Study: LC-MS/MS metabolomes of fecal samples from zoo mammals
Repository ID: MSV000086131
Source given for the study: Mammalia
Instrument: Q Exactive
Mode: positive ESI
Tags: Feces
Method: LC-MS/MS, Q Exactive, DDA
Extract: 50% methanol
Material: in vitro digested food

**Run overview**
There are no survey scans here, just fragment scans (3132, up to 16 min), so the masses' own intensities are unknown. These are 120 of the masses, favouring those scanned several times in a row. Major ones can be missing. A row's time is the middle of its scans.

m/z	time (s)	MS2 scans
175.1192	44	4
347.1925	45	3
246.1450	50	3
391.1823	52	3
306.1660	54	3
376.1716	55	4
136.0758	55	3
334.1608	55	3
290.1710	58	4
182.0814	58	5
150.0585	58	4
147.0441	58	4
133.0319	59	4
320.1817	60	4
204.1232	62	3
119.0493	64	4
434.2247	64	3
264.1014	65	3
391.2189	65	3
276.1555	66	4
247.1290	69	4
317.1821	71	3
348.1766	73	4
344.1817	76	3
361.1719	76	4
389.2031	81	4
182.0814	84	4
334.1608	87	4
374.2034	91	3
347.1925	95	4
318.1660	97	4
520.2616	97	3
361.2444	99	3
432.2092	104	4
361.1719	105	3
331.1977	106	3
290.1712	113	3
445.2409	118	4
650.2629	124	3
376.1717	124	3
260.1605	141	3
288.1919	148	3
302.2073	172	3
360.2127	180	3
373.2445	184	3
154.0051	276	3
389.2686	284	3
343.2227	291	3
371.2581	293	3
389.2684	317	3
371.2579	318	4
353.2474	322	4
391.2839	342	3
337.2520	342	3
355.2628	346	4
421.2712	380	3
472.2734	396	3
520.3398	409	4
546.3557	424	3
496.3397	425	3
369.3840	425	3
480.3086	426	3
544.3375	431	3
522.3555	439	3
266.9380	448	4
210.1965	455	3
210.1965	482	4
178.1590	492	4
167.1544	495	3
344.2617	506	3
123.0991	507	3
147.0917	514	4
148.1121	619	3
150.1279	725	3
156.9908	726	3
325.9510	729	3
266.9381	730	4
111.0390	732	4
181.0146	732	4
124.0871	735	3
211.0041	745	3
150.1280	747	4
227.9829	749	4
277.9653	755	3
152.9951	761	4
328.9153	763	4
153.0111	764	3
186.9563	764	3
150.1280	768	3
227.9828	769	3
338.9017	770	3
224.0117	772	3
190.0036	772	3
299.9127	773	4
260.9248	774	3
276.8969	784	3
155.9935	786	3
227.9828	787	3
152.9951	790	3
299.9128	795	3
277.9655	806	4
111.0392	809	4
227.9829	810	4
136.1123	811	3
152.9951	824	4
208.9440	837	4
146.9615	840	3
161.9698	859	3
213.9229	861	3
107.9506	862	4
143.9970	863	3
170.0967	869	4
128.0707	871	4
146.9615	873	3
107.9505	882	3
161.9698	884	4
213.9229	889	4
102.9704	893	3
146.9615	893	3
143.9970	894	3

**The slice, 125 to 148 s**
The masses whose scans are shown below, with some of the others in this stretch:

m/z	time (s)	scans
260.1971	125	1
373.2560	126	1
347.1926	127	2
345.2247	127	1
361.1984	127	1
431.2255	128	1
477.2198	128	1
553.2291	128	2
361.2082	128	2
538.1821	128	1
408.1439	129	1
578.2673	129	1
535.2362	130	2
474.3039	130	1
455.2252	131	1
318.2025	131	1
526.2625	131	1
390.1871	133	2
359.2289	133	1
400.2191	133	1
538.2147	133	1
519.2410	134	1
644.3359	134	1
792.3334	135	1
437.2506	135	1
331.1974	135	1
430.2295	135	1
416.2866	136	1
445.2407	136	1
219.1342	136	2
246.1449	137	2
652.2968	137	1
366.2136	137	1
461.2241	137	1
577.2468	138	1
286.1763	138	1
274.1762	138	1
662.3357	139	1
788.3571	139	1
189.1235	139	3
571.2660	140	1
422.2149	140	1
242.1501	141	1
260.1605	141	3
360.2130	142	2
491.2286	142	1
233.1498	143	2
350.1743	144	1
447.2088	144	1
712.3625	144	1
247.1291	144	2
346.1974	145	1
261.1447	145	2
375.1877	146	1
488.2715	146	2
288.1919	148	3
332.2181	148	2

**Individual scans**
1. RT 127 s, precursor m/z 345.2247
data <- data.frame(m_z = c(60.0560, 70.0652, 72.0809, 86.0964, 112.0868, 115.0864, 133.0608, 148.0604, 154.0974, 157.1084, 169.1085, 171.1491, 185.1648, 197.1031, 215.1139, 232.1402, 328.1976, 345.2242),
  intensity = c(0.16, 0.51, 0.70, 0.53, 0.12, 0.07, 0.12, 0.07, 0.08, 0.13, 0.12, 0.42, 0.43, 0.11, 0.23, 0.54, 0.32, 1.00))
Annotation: Tentatively Arg-Gly-Ile, CCC(C)C(NC(=O)CNC(=O)C(N)CCCN=C(N)N)C(=O)O or a related isomer (C14H28N6O4, [M+H]+).
Ranked candidates for C14H28N6O4 [M+H]+: Arg-Gly-Ile, CCC(C)C(NC(=O)CNC(=O)C(N)CCCN=C(N)N)C(=O)O, p=0.07; Arg-Gly-Leu, CC(C)CC(NC(=O)CNC(=O)C(N)CCCN=C(N)N)C(=O)O, p=0.03; none of these, p=0.90
Peak formulas, by exact mass: 345.2242 precursor; 328.1976 C14H26N5O4+ loss of NH3; 232.1402 C8H18N5O3+ loss of C6H11NO; 215.1139 C8H15N4O3+ loss of C6H14N2O; 197.1031 C8H13N4O2+ loss of C6H16N2O2; 185.1648 C10H21N2O+ loss of C4H8N4O3; 171.1491 C9H19N2O+ loss of C5H10N4O3; 169.1085 C7H13N4O+ loss of C7H16N2O3; 157.1084 C6H13N4O+ loss of C8H16N2O3; 154.0974 C7H12N3O+ loss of C7H17N3O3; 148.0604 C5H10NO4+ loss of C9H19N5; 133.0608 C4H9N2O3+; 115.0864 C5H11N2O+; 112.0868 C5H10N3+; 86.0964 C5H12N+; 72.0809 C4H10N+; 70.0652 C4H8N+

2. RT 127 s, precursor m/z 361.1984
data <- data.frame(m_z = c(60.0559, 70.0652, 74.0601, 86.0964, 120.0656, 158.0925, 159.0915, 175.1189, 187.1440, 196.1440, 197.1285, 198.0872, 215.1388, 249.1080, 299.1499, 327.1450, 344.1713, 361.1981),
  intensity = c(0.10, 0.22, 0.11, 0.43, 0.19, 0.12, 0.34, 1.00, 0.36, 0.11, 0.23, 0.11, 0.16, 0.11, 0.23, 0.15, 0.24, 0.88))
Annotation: Tentatively tryptophylarginine, NC(N)=NCCCC(NC(=O)C(N)Cc1c[nH]c2ccccc12)C(=O)O or a related isomer (C17H24N6O3, [M+H]+). Class: Carboxylic acids and derivatives.
Peak formulas, by exact mass: 361.1981 precursor; 344.1713 C17H22N5O3+ loss of NH3; 299.1499 C16H19N4O2+ loss of CH6N2O; 215.1388 C10H19N2O3+ loss of C7H6N4; 198.0872 C8H12N3O3+ loss of C9H13N3; 197.1285 C10H17N2O2+ loss of C7H8N4O; 196.1440 C10H18N3O+ loss of C7H7N3O2; 187.1440 C9H19N2O2+ loss of C8H6N4O; 175.1189 C6H15N4O2+ loss of C11H10N2O; 159.0915 C10H11N2+; 158.0925 C6H12N3O2+; 120.0656 C4H10NO3+; 86.0964 C5H12N+; 74.0601 C3H8NO+; 70.0652 C4H8N+

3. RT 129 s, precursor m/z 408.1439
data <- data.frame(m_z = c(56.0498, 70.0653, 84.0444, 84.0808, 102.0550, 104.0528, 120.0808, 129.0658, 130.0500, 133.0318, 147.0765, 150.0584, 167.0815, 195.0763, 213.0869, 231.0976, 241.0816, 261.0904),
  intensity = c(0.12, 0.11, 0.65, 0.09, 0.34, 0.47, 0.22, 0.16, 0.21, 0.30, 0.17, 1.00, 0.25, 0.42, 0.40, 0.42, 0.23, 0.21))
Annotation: Tentatively Glu-Glu-Met, CSCCC(NC(=O)C(CCC(=O)O)NC(=O)C(N)CCC(=O)O)C(=O)O or a related isomer (C15H25N3O8S, [M+H]+).
Peak formulas, by exact mass: 261.0904 C10H17N2O4S+ loss of C5H9NO4; 241.0816 C10H13N2O5+ loss of C5H13NO3S; 231.0976 C9H15N2O5+ loss of C6H11NO3S; 213.0869 C9H13N2O4+ loss of C6H13NO4S; 195.0763 C9H11N2O3+; 167.0815 C8H11N2O2+; 150.0584 C5H12NO2S+; 147.0765 C5H11N2O3+; 133.0318 C5H9O2S+; 130.0500 C5H8NO3+; 129.0658 C5H9N2O2+; 120.0808 C8H10N+; 104.0528 C4H10NS+; 102.0550 C4H8NO2+; 84.0808 C5H10N+; 84.0444 C4H6NO+; 70.0653 C4H8N+; 56.0498 C3H6N+

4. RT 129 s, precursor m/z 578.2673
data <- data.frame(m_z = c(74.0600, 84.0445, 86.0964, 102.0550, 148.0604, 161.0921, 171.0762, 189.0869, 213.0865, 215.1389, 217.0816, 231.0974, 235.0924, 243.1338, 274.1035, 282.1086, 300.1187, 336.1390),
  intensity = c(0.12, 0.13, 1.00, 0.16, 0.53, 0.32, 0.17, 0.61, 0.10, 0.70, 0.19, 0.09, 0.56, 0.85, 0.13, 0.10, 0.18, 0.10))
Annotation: Ion C23H40N5O12+, likely [M+H]+ of C23H39N5O12; structure open.
Ranked candidates for C23H39N5O12 [M+H]+: CCC(C)C(N)C(=O)NC(CCC(=O)O)C(=O)NC(CCC(=O)O)C(=O)NC(CO)C(=O)NC(C(=O)O)C(C)O (in silico), p=0.06; CC(C)CC(N)C(=O)NC(C(=O)NC(CCC(=O)O)C(=O)NC(CO)C(=O)NC(CCC(=O)O)C(=O)O)C(C)O (in silico), p=0.05; none of these, p=0.89
Peak formulas, by exact mass: 336.1390 C12H22N3O8+; 300.1187 C12H18N3O6+; 282.1086 C12H16N3O5+; 274.1035 C10H16N3O6+; 243.1338 C11H19N2O4+; 235.0924 C8H15N2O6+; 231.0974 C9H15N2O5+; 217.0816 C8H13N2O5+; 215.1389 C10H19N2O3+; 213.0865 C9H13N2O4+; 189.0869 C7H13N2O4+; 171.0762 C7H11N2O3+; 161.0921 C6H13N2O3+; 148.0604 C5H10NO4+; 102.0550 C4H8NO2+; 86.0964 C5H12N+; 84.0445 C4H6NO+; 74.0600 C3H8NO+

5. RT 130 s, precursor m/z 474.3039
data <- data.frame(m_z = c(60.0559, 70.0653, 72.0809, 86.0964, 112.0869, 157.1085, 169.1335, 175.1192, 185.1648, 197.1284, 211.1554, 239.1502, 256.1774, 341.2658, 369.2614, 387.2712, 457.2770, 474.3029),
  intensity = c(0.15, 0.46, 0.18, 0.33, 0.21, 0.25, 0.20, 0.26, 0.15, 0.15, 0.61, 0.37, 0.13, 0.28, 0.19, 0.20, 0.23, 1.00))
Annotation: Tentative composition C20H40N7O6+.
Peak formulas, by exact mass: 474.3029 precursor; 457.2770 C20H37N6O6+ loss of NH3; 387.2712 C17H35N6O4+ loss of C3H5NO2; 369.2614 C17H33N6O3+ loss of C3H7NO3; 341.2658 C16H33N6O2+ loss of C4H7NO4; 256.1774 C11H22N5O2+; 239.1502 C11H19N4O2+; 211.1554 C10H19N4O+; 197.1284 C10H17N2O2+; 185.1648 C10H21N2O+; 175.1192 C6H15N4O2+; 169.1335 C9H17N2O+; 157.1085 C6H13N4O+; 112.0869 C5H10N3+; 86.0964 C5H12N+; 72.0809 C4H10N+; 70.0653 C4H8N+

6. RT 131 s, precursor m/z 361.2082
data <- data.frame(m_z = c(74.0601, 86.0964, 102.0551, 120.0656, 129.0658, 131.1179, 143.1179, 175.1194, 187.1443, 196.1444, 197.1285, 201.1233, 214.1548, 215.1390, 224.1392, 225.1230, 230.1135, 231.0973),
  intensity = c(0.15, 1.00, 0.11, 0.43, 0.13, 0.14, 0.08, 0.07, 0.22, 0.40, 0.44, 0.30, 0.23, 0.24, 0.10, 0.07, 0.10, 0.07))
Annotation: Ion C15H29N4O6+, likely [M+H]+ of C15H28N4O6; structure open.
Ranked candidates for C15H28N4O6 [M+H]+: Gln-Leu-Thr, CC(C)CC(NC(=O)C(N)CCC(N)=O)C(=O)NC(C(=O)O)C(C)O, p=0.11; Gln-Ile-Thr, CCC(C)C(NC(=O)C(N)CCC(N)=O)C(=O)NC(C(=O)O)C(C)O, p=0.08; none of these, p=0.81
Peak formulas, by exact mass: 231.0973 C9H15N2O5+ loss of C6H14N2O; 230.1135 C9H16N3O4+ loss of C6H13NO2; 225.1230 C11H17N2O3+ loss of C4H12N2O3; 224.1392 C11H18N3O2+ loss of C4H11NO4; 215.1390 C10H19N2O3+ loss of C5H10N2O3; 214.1548 C10H20N3O2+ loss of C5H9NO4; 201.1233 C9H17N2O3+ loss of C6H12N2O3; 197.1285 C10H17N2O2+ loss of C5H12N2O4; 196.1444 C10H18N3O+ loss of C5H11NO5; 187.1443 C9H19N2O2+ loss of C6H10N2O4; 175.1194 C6H15N4O2+ loss of C9H14O4; 143.1179 C7H15N2O+; 131.1179 C6H15N2O+; 129.0658 C5H9N2O2+; 120.0656 C4H10NO3+; 102.0551 C4H8NO2+; 86.0964 C5H12N+; 74.0601 C3H8NO+

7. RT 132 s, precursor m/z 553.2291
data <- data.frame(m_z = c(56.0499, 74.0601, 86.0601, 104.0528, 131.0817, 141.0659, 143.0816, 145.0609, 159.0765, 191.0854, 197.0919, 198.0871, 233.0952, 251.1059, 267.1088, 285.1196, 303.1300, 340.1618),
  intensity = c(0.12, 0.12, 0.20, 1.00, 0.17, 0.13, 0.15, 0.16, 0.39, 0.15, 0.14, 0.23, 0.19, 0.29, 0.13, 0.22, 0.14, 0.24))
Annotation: Ion C20H37N6O10S+, likely [M+H]+ of C20H36N6O10S; structure open.
Peak formulas, by exact mass: 340.1618 C14H22N5O5+; 303.1300 C11H19N4O6+; 285.1196 C11H17N4O5+; 267.1088 C11H15N4O4+; 198.0871 C8H12N3O3+; 197.0919 C9H13N2O3+; 159.0765 C6H11N2O3+; 145.0609 C5H9N2O3+; 143.0816 C6H11N2O2+; 141.0659 C6H9N2O2+; 131.0817 C5H11N2O2+; 104.0528 C4H10NS+; 86.0601 C4H8NO+; 74.0601 C3H8NO+; 56.0499 C3H6N+

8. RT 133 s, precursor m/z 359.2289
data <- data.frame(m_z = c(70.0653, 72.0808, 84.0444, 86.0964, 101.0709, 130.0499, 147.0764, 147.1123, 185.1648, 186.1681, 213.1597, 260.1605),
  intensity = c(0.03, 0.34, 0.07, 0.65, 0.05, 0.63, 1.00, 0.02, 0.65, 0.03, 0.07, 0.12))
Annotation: Ion C16H31N4O5+, likely [M+H]+ of C16H30N4O5; structure open.
Ranked candidates for C16H30N4O5 [M+H]+: Val-Leu-Gln, CC(C)CC(NC(=O)C(N)C(C)C)C(=O)NC(CCC(N)=O)C(=O)O, p=0.21; Val-Ile-Gln, CCC(C)C(NC(=O)C(N)C(C)C)C(=O)NC(CCC(N)=O)C(=O)O, p=0.12; none of these, p=0.67
Peak formulas, by exact mass: 260.1605 C11H22N3O4+ loss of C5H9NO; 213.1597 C11H21N2O2+ loss of C5H10N2O3; 185.1648 C10H21N2O+ loss of C6H10N2O4; 147.0764 C5H11N2O3+; 130.0499 C5H8NO3+; 101.0709 C4H9N2O+; 86.0964 C5H12N+; 84.0444 C4H6NO+; 72.0808 C4H10N+

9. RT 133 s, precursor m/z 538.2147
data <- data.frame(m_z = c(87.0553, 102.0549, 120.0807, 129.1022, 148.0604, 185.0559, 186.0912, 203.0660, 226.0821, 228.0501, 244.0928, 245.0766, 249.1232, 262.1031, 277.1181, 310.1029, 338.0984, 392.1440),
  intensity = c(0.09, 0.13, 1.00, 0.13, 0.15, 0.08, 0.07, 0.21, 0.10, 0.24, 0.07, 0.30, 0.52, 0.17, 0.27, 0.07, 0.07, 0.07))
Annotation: Ion C23H32N5O10+, likely [M+H]+ of C23H31N5O10; structure open.
Ranked candidates for C23H31N5O10 [M+H]+: NC(=O)CC(NC(=O)C(CCC(=O)O)NC(=O)C(N)Cc1ccccc1)C(=O)NC(CCC(=O)O)C(=O)O (in silico), p=0.22; none of these, p=0.78
Peak formulas, by exact mass: 392.1440 C18H22N3O7+ loss of C5H10N2O3; 338.0984 C14H16N3O7+; 310.1029 C13H16N3O6+; 277.1181 C14H17N2O4+; 262.1031 C9H16N3O6+; 249.1232 C13H17N2O3+; 245.0766 C9H13N2O6+; 244.0928 C9H14N3O5+; 228.0501 C9H10NO6+; 226.0821 C9H12N3O4+; 203.0660 C7H11N2O5+; 186.0912 C12H12NO+; 185.0559 C7H9N2O4+; 148.0604 C5H10NO4+; 129.1022 C6H13N2O+; 120.0807 C8H10N+; 102.0549 C4H8NO2+; 87.0553 C3H7N2O+

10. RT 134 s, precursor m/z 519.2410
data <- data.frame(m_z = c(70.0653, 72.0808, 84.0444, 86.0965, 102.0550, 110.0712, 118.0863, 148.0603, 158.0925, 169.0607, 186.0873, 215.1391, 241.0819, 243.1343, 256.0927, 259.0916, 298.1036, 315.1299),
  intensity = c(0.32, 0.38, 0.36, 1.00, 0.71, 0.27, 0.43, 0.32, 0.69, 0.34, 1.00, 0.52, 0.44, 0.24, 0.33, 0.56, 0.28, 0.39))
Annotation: Ion C20H35N6O10+, likely [M+H]+ of C20H34N6O10; structure open. A better scan would help confirm this.
Peak formulas, by exact mass: 315.1299 C12H19N4O6+; 298.1036 C12H16N3O6+; 259.0916 C10H15N2O6+; 256.0927 C10H14N3O5+; 241.0819 C10H13N2O5+; 215.1391 C10H19N2O3+; 186.0873 C7H12N3O3+; 169.0607 C7H9N2O3+; 158.0925 C6H12N3O2+; 148.0603 C5H10NO4+; 118.0863 C5H12NO2+; 110.0712 C5H8N3+; 102.0550 C4H8NO2+; 86.0965 C5H12N+; 84.0444 C4H6NO+; 72.0808 C4H10N+; 70.0653 C4H8N+

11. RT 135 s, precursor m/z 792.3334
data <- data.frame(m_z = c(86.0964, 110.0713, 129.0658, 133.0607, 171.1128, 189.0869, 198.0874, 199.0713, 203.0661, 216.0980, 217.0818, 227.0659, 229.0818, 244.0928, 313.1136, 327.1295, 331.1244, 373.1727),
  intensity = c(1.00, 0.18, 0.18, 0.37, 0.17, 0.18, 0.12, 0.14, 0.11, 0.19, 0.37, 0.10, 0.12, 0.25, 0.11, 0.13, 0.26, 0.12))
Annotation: By mass alone: 171.1128 C8H15N2O2+, 129.0658 C5H9N2O2+, 110.0713 C5H8N3+, 86.0964 C5H12N+. Often a marker: 110.0713 (histidine immonium), 86.0964 (leucine or isoleucine immonium); isomers are possible. No confident formula. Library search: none.

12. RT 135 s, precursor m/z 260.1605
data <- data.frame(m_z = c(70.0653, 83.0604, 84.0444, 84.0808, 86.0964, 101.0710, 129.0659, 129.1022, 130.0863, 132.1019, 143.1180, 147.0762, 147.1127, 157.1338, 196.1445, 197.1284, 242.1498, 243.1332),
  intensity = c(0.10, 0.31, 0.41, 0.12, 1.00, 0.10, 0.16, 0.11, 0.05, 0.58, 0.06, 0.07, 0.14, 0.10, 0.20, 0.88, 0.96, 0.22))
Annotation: Ion formula C11H22N3O4+; adduct and structure open. May be an in-source fragment.
Peak formulas, by exact mass: 243.1332 C11H19N2O4+ loss of NH3; 242.1498 C11H20N3O3+ loss of H2O; 197.1284 C10H17N2O2+ loss of CH5NO2; 196.1445 C10H18N3O+ loss of CH2O2 + H2O; 157.1338 C8H17N2O+ loss of C3H5NO3; 147.1127 C6H15N2O2+ loss of C5H7NO2; 147.0762 C5H11N2O3+ loss of C6H11NO; 143.1180 C7H15N2O+ loss of C4H7NO3; 132.1019 C6H14NO2+ loss of C5H8N2O2; 130.0863 C6H12NO2+ loss of C5H10N2O2; 129.1022 C6H13N2O+ loss of C5H9NO3; 129.0659 C5H9N2O2+ loss of C6H13NO2; 101.0710 C4H9N2O+ loss of C7H13NO3; 86.0964 C5H12N+ loss of C6H10N2O4; 84.0808 C5H10N+ loss of C6H12N2O4; 84.0444 C4H6NO+ loss of C7H16N2O3; 83.0604 C4H7N2+ loss of C7H15NO4; 70.0653 C4H8N+ loss of C7H14N2O4

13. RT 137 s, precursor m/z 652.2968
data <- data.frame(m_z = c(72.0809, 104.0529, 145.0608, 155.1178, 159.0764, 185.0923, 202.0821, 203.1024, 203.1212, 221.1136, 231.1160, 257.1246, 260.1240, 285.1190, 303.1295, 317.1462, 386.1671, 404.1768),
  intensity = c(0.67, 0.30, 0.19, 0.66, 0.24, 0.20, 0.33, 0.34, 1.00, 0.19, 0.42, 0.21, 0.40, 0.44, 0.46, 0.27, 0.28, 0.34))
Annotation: By mass alone: 159.0764 C6H11N2O3+, 155.1178 C8H15N2O+, 145.0608 C5H9N2O3+, 72.0809 C4H10N+. No confident formula. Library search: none.

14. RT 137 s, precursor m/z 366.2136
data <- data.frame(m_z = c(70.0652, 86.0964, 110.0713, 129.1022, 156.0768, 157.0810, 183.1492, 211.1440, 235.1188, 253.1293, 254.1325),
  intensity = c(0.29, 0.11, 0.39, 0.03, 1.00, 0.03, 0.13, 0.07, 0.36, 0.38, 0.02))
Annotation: Tentatively CC(C)CC(N)C(=O)N1CCCC1C(=O)NC(Cc1cnc[nH]1)C(=O)O or a related isomer (C17H27N5O4, [M+H]+).
Ranked candidates for C17H27N5O4 [M+H]+: CC(C)CC(N)C(=O)N1CCCC1C(=O)NC(Cc1cnc[nH]1)C(=O)O, p=0.45; CCC(C)C(N)C(=O)N1CCCC1C(=O)NC(Cc1cnc[nH]1)C(=O)O, p=0.06; none of these, p=0.49
Peak formulas, by exact mass: 253.1293 C11H17N4O3+ loss of C6H11NO; 235.1188 C11H15N4O2+ loss of C6H13NO2; 211.1440 C11H19N2O2+ loss of C6H9N3O2; 183.1492 C10H19N2O+ loss of C7H9N3O3; 156.0768 C6H10N3O2+; 110.0713 C5H8N3+; 86.0964 C5H12N+; 70.0652 C4H8N+

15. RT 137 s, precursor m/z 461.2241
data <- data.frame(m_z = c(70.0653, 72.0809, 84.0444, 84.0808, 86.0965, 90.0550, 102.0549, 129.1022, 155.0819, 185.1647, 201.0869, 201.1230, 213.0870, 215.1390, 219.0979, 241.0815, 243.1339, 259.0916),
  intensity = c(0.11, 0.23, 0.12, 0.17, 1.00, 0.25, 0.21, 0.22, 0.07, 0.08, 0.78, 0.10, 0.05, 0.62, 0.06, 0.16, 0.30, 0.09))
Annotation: Ion C19H33N4O9+, likely [M+H]+ of C19H32N4O9; structure open.
Ranked candidates for C19H32N4O9 [M+H]+: CC(C)CC(N)C(=O)NC(CCC(=O)O)C(=O)NC(CCC(=O)O)C(=O)NC(C)C(=O)O (in silico), p=0.15; none of these, p=0.85
Peak formulas, by exact mass: 259.0916 C10H15N2O6+; 243.1339 C11H19N2O4+; 241.0815 C10H13N2O5+; 219.0979 C8H15N2O5+; 215.1390 C10H19N2O3+; 213.0870 C9H13N2O4+; 201.1230 C9H17N2O3+; 201.0869 C8H13N2O4+; 185.1647 C10H21N2O+; 155.0819 C7H11N2O2+; 129.1022 C6H13N2O+; 102.0549 C4H8NO2+; 90.0550 C3H8NO2+; 86.0965 C5H12N+; 84.0808 C5H10N+; 84.0444 C4H6NO+; 72.0809 C4H10N+; 70.0653 C4H8N+

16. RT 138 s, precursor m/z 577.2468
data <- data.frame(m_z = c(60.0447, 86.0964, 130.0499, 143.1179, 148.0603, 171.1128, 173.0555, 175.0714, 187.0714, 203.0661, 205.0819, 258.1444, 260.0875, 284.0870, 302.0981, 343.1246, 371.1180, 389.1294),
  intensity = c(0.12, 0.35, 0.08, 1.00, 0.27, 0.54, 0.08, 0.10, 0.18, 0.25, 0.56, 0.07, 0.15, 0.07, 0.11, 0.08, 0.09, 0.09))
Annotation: By mass alone: 173.0555 C6H9N2O4+, 171.1128 C8H15N2O2+, 148.0603 C5H10NO4+, 143.1179 C7H15N2O+, 130.0499 C5H8NO3+, 86.0964 C5H12N+, 60.0447 C2H6NO+. Often a marker: 86.0964 (leucine or isoleucine immonium); isomers are possible. Candidate ion formulas, none certain: C22H37N6O12+ 0.13. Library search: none.

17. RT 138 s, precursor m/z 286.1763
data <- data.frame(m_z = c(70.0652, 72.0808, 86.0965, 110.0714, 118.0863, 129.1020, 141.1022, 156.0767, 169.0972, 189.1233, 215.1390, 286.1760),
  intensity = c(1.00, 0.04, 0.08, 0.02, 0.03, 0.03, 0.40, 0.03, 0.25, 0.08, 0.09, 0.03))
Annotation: Tentatively Ala-Pro-Val, CC(N)C(=O)N1CCCC1C(=O)NC(C(=O)O)C(C)C or a related isomer (C13H23N3O4, [M+H]+).
Peak formulas, by exact mass: 286.1760 precursor; 215.1390 C10H19N2O3+ loss of C3H5NO; 189.1233 C8H17N2O3+ loss of C5H7NO; 169.0972 C8H13N2O2+ loss of C5H11NO2; 141.1022 C7H13N2O+ loss of C6H11NO3; 86.0965 C5H12N+; 72.0808 C4H10N+; 70.0652 C4H8N+

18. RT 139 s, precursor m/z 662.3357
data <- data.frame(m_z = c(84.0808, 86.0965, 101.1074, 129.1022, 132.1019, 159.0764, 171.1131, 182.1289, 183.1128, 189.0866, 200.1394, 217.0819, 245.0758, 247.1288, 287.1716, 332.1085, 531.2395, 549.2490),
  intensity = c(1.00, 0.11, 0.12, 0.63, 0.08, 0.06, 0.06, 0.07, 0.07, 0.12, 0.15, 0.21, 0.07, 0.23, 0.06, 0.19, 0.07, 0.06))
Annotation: Tentative composition C27H48N7O12+. This spectrum alone may not be enough to confirm it.
Ranked candidates for C27H47N7O12 [M+H]+: CC(C)C(NC(=O)C(CCC(=O)O)NC(=O)C(NC(=O)C(NC(=O)C(NC(=O)C(N)CC(N)=O)C(C)C)C(C)O)C(C)O)C(=O)O (in silico), p=0.12; none of these, p=0.88
Peak formulas, by exact mass: 531.2395 C21H35N6O10+ loss of C6H13NO2; 332.1085 C12H18N3O8+; 287.1716 C12H23N4O4+; 247.1288 C10H19N2O5+; 217.0819 C8H13N2O5+; 200.1394 C9H18N3O2+; 189.0866 C7H13N2O4+; 183.1128 C9H15N2O2+; 182.1289 C9H16N3O+; 171.1131 C8H15N2O2+; 159.0764 C6H11N2O3+; 132.1019 C6H14NO2+; 129.1022 C6H13N2O+; 101.1074 C5H13N2+; 86.0965 C5H12N+; 84.0808 C5H10N+

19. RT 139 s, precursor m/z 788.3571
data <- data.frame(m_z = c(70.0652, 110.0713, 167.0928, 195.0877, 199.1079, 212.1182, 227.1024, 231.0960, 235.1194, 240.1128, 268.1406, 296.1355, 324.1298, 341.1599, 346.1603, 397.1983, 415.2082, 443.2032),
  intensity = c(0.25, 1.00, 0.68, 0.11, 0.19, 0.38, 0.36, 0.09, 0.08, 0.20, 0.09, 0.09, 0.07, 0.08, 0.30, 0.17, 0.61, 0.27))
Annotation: By mass alone: 167.0928 C7H11N4O+, 110.0713 C5H8N3+, 70.0652 C4H8N+. Often a marker: 110.0713 (histidine immonium), 70.0652 (proline immonium); isomers are possible. No confident formula. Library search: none.

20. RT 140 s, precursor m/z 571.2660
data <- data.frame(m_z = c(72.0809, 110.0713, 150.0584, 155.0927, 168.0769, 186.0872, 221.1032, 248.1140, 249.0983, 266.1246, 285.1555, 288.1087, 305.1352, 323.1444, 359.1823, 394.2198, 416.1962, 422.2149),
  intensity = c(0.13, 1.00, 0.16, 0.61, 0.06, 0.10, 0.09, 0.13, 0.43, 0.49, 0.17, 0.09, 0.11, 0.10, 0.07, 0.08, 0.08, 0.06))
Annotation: Tentatively CSCCC(NC(=O)C(NC(=O)CNC(=O)C(CCC(N)=O)NC(=O)C(N)Cc1cnc[nH]1)C(C)C)C(=O)O or a related isomer (C23H38N8O7S, [M+H]+). Class: Polypeptides.
Peak formulas, by exact mass: 422.2149 C18H28N7O5+ loss of C5H11NO2S; 416.1962 C17H30N5O5S+ loss of C6H9N3O2; 394.2198 C17H28N7O4+ loss of C6H11NO3S; 285.1555 C12H21N4O4+; 266.1246 C11H16N5O3+; 249.0983 C11H13N4O3+; 248.1140 C11H14N5O2+; 221.1032 C10H13N4O2+; 186.0872 C7H12N3O3+; 168.0769 C7H10N3O2+; 155.0927 C6H11N4O+; 150.0584 C5H12NO2S+; 110.0713 C5H8N3+; 72.0809 C4H10N+

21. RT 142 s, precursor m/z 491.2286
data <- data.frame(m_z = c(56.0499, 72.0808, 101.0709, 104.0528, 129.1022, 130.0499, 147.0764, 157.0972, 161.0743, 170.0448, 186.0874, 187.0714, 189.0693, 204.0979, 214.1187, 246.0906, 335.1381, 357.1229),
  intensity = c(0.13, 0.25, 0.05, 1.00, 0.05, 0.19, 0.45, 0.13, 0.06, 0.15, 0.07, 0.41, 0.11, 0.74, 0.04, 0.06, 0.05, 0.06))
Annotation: Ion C19H35N6O7S+, likely [M+H]+ of C19H34N6O7S; structure open.
Ranked candidates for C19H34N6O7S [M+H]+: CSCCC(NC(=O)CNC(=O)C(N)C(C)C)C(=O)NCC(=O)NC(CCC(N)=O)C(=O)O, p=0.12; CSCCC(NC(=O)C(NC(=O)CN)C(C)C)C(=O)NCC(=O)NC(CCC(N)=O)C(=O)O (in silico), p=0.07; none of these, p=0.81
Peak formulas, by exact mass: 357.1229 C14H21N4O5S+ loss of C5H14N2O2; 335.1381 C12H23N4O5S+ loss of C7H12N2O2; 214.1187 C9H16N3O3+; 204.0979 C7H14N3O4+; 187.0714 C7H11N2O4+; 186.0874 C7H12N3O3+; 170.0448 C7H8NO4+; 161.0743 C6H13N2OS+; 157.0972 C7H13N2O2+; 147.0764 C5H11N2O3+; 130.0499 C5H8NO3+; 129.1022 C6H13N2O+; 104.0528 C4H10NS+; 101.0709 C4H9N2O+; 72.0808 C4H10N+; 56.0499 C3H6N+

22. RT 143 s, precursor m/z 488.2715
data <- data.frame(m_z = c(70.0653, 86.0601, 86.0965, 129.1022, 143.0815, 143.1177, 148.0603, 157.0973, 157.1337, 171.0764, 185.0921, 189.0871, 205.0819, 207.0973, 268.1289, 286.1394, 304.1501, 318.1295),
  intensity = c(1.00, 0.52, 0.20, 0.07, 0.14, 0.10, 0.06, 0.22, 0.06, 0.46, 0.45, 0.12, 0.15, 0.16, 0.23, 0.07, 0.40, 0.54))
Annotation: Tentatively CC(C)CC(N)C(=O)NC(C)C(=O)N1CCCC1C(=O)NC(CO)C(=O)NC(C(=O)O)C(C)O or a related isomer (C21H37N5O8, [M+H]+).
Ranked candidates for C21H37N5O8 [M+H]+: CC(C)CC(N)C(=O)NC(C)C(=O)N1CCCC1C(=O)NC(CO)C(=O)NC(C(=O)O)C(C)O, p=0.17; CC(C)CC(NC(=O)C(C)N)C(=O)N1CCCC1C(=O)NC(CO)C(=O)NC(C(=O)O)C(C)O (in silico), p=0.06; CCC(C)C(NC(=O)C(C)N)C(=O)N1CCCC1C(=O)NC(CO)C(=O)NC(C(=O)O)C(C)O (in silico), p=0.04; none of these, p=0.73
Peak formulas, by exact mass: 318.1295 C12H20N3O7+ loss of C9H18N2O; 304.1501 C12H22N3O6+ loss of C9H16N2O2; 286.1394 C12H20N3O5+; 268.1289 C12H18N3O4+; 207.0973 C7H15N2O5+; 205.0819 C7H13N2O5+; 189.0871 C7H13N2O4+; 185.0921 C8H13N2O3+; 171.0764 C7H11N2O3+; 157.1337 C8H17N2O+; 157.0973 C7H13N2O2+; 148.0603 C5H10NO4+; 143.1177 C7H15N2O+; 143.0815 C6H11N2O2+; 129.1022 C6H13N2O+; 86.0965 C5H12N+; 86.0601 C4H8NO+; 70.0653 C4H8N+

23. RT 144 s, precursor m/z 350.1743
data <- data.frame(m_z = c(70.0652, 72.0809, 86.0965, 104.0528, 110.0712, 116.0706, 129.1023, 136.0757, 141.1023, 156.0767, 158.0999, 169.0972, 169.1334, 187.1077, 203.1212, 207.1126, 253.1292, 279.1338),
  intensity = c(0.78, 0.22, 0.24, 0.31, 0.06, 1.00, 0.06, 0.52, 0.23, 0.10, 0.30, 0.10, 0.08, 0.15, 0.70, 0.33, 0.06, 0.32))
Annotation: Ion C14H28N3O5S+, likely [M+H]+ of C14H27N3O5S; structure open.
Ranked candidates for C14H27N3O5S [M+H]+: Met-Val-Thr, CSCCC(N)C(=O)NC(C(=O)NC(C(=O)O)C(C)O)C(C)C, p=0.10; Met-Ile-Ser, CCC(C)C(NC(=O)C(N)CCSC)C(=O)NC(CO)C(=O)O, p=0.05; none of these, p=0.85
Peak formulas, by exact mass: 207.1126 C11H15N2O2+; 203.1212 C9H19N2OS+ loss of C5H9NO4; 187.1077 C8H15N2O3+ loss of C6H13NO2S; 169.1334 C9H17N2O+ loss of C5H11NO4S; 169.0972 C8H13N2O2+ loss of C6H15NO3S; 158.0999 C8H16NS+ loss of C6H12N2O5; 156.0767 C6H10N3O2+ loss of C8H18O3S; 141.1023 C7H13N2O+; 136.0757 C8H10NO+; 129.1023 C6H13N2O+; 116.0706 C5H10NO2+; 110.0712 C5H8N3+; 104.0528 C4H10NS+; 86.0965 C5H12N+; 72.0809 C4H10N+; 70.0652 C4H8N+

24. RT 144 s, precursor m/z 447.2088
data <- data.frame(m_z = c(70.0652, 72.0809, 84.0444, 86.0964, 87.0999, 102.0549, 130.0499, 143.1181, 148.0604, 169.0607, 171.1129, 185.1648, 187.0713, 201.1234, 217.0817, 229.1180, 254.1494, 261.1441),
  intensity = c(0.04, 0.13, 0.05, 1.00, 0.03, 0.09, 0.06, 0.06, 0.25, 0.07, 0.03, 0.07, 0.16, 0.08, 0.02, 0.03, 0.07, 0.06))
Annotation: Tentative composition C18H31N4O9+. A better scan would help confirm this.
Peak formulas, by exact mass: 261.1441 C11H21N2O5+ loss of C7H10N2O4; 254.1494 C12H20N3O3+ loss of C6H11NO6; 201.1234 C9H17N2O3+; 187.0713 C7H11N2O4+; 185.1648 C10H21N2O+; 169.0607 C7H9N2O3+; 148.0604 C5H10NO4+; 143.1181 C7H15N2O+; 130.0499 C5H8NO3+; 102.0549 C4H8NO2+; 86.0964 C5H12N+; 84.0444 C4H6NO+; 72.0809 C4H10N+

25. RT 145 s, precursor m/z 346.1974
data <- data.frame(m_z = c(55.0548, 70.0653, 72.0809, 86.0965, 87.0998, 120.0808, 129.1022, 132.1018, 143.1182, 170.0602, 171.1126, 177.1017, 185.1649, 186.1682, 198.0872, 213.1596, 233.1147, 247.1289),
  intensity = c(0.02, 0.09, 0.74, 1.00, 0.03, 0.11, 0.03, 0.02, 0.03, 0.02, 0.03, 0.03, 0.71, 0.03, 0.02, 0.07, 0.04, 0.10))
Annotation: Ion C15H28N3O6+, likely [M+H]+ of C15H27N3O6; structure open.
Ranked candidates for C15H27N3O6 [M+H]+: Val-Leu-Asp, CC(C)CC(NC(=O)C(N)C(C)C)C(=O)NC(CC(=O)O)C(=O)O, p=0.11; Val-Ile-Asp, CCC(C)C(NC(=O)C(N)C(C)C)C(=O)NC(CC(=O)O)C(=O)O, p=0.05; Leu-Val-Asp, CC(C)CC(N)C(=O)NC(C(=O)NC(CC(=O)O)C(=O)O)C(C)C, p=0.03; none of these, p=0.81
Peak formulas, by exact mass: 247.1289 C10H19N2O5+ loss of C5H9NO; 213.1596 C11H21N2O2+ loss of C4H7NO4; 185.1649 C10H21N2O+ loss of C5H7NO5; 120.0808 C8H10N+; 86.0965 C5H12N+; 72.0809 C4H10N+; 70.0653 C4H8N+

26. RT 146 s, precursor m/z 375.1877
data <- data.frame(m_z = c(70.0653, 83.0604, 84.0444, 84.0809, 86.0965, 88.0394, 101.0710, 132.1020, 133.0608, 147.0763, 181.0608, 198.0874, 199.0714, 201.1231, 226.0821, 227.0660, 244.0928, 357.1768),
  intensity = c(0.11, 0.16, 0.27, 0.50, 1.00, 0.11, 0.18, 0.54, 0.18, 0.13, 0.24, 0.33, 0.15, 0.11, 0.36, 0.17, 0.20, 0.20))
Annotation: Tentatively Asn-Glu-Ile, CCC(C)C(NC(=O)C(CCC(=O)O)NC(=O)C(N)CC(N)=O)C(=O)O or a related isomer (C15H26N4O7, [M+H]+).
Ranked candidates for C15H26N4O7 [M+H]+: Asn-Glu-Ile, CCC(C)C(NC(=O)C(CCC(=O)O)NC(=O)C(N)CC(N)=O)C(=O)O, p=0.34; Asn-Glu-Leu, CC(C)CC(NC(=O)C(CCC(=O)O)NC(=O)C(N)CC(N)=O)C(=O)O, p=0.03; none of these, p=0.63
Peak formulas, by exact mass: 357.1768 C15H25N4O6+ loss of H2O; 244.0928 C9H14N3O5+ loss of C6H13NO2; 227.0660 C9H11N2O5+ loss of C6H16N2O2; 226.0821 C9H12N3O4+ loss of C6H15NO3; 201.1231 C9H17N2O3+ loss of C6H10N2O4; 199.0714 C8H11N2O4+ loss of C7H16N2O3; 198.0874 C8H12N3O3+ loss of C7H15NO4; 181.0608 C8H9N2O3+ loss of C7H18N2O4; 147.0763 C5H11N2O3+; 133.0608 C4H9N2O3+; 132.1020 C6H14NO2+; 101.0710 C4H9N2O+; 88.0394 C3H6NO2+; 86.0965 C5H12N+; 84.0809 C5H10N+; 84.0444 C4H6NO+; 83.0604 C4H7N2+; 70.0653 C4H8N+

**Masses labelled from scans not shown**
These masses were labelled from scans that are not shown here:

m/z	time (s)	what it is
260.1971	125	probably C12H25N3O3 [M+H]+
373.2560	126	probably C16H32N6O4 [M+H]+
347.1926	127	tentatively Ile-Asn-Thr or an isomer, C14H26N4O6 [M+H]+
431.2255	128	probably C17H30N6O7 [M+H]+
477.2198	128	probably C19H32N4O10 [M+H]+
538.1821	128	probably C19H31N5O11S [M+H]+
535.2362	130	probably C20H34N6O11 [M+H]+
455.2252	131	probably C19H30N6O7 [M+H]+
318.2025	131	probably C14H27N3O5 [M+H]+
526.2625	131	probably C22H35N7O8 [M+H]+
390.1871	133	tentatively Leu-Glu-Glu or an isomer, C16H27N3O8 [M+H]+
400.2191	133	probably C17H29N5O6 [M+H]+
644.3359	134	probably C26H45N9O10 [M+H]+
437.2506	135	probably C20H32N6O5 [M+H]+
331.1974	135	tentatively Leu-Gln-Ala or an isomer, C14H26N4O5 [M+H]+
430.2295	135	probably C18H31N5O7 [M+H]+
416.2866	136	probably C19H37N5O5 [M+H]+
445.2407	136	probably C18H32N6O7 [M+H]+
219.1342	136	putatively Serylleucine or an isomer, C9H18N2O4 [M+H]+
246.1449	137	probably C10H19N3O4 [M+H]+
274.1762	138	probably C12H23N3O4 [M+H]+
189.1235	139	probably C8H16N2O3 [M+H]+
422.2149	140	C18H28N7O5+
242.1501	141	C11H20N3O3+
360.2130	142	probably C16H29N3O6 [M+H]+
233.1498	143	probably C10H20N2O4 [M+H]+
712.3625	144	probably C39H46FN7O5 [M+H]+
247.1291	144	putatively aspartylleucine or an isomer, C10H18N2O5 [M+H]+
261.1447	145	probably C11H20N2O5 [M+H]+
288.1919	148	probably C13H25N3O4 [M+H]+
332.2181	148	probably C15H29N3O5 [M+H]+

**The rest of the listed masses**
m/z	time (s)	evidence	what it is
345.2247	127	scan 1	tentatively Arg-Gly-Ile or an isomer, C14H28N6O4 [M+H]+
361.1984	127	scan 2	tentatively tryptophylarginine or an isomer, C17H24N6O3 [M+H]+
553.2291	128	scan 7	probably C20H36N6O10S [M+H]+
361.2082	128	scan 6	probably C15H28N4O6 [M+H]+
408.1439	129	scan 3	tentatively Glu-Glu-Met or an isomer, C15H25N3O8S [M+H]+
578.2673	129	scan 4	probably C23H39N5O12 [M+H]+
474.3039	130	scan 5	tentatively C20H40N7O6+
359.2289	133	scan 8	probably C16H30N4O5 [M+H]+
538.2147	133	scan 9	probably C23H31N5O10 [M+H]+
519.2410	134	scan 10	probably C20H34N6O10 [M+H]+
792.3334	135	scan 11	unknown
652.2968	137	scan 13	unknown
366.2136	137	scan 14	tentatively CC(C)CC(N)C(=O)N1CCCC1C(=O)NC(Cc1cnc[nH]1)C(=O)O or an isomer, C17H27N5O4 [M+H]+
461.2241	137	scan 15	probably C19H32N4O9 [M+H]+
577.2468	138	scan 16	unknown
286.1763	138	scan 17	tentatively Ala-Pro-Val or an isomer, C13H23N3O4 [M+H]+
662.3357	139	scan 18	tentatively C27H48N7O12+
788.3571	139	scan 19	unknown
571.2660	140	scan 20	tentatively CSCCC(NC(=O)C(NC(=O)CNC(=O)C(CCC(N)=O)NC(=O)C(N)Cc1cnc[nH]1)C(C)C)C(=O)O or an isomer, C23H38N8O7S [M+H]+
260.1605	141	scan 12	C11H22N3O4+
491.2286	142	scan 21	probably C19H34N6O7S [M+H]+
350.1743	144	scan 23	probably C14H27N3O5S [M+H]+
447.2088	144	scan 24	tentatively C18H31N4O9+
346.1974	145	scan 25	probably C15H27N3O6 [M+H]+
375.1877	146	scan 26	tentatively Asn-Glu-Ile or an isomer, C15H26N4O7 [M+H]+
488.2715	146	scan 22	tentatively CC(C)CC(N)C(=O)NC(C)C(=O)N1CCCC1C(=O)NC(CO)C(=O)NC(C(=O)O)C(C)O or an isomer, C21H37N5O8 [M+H]+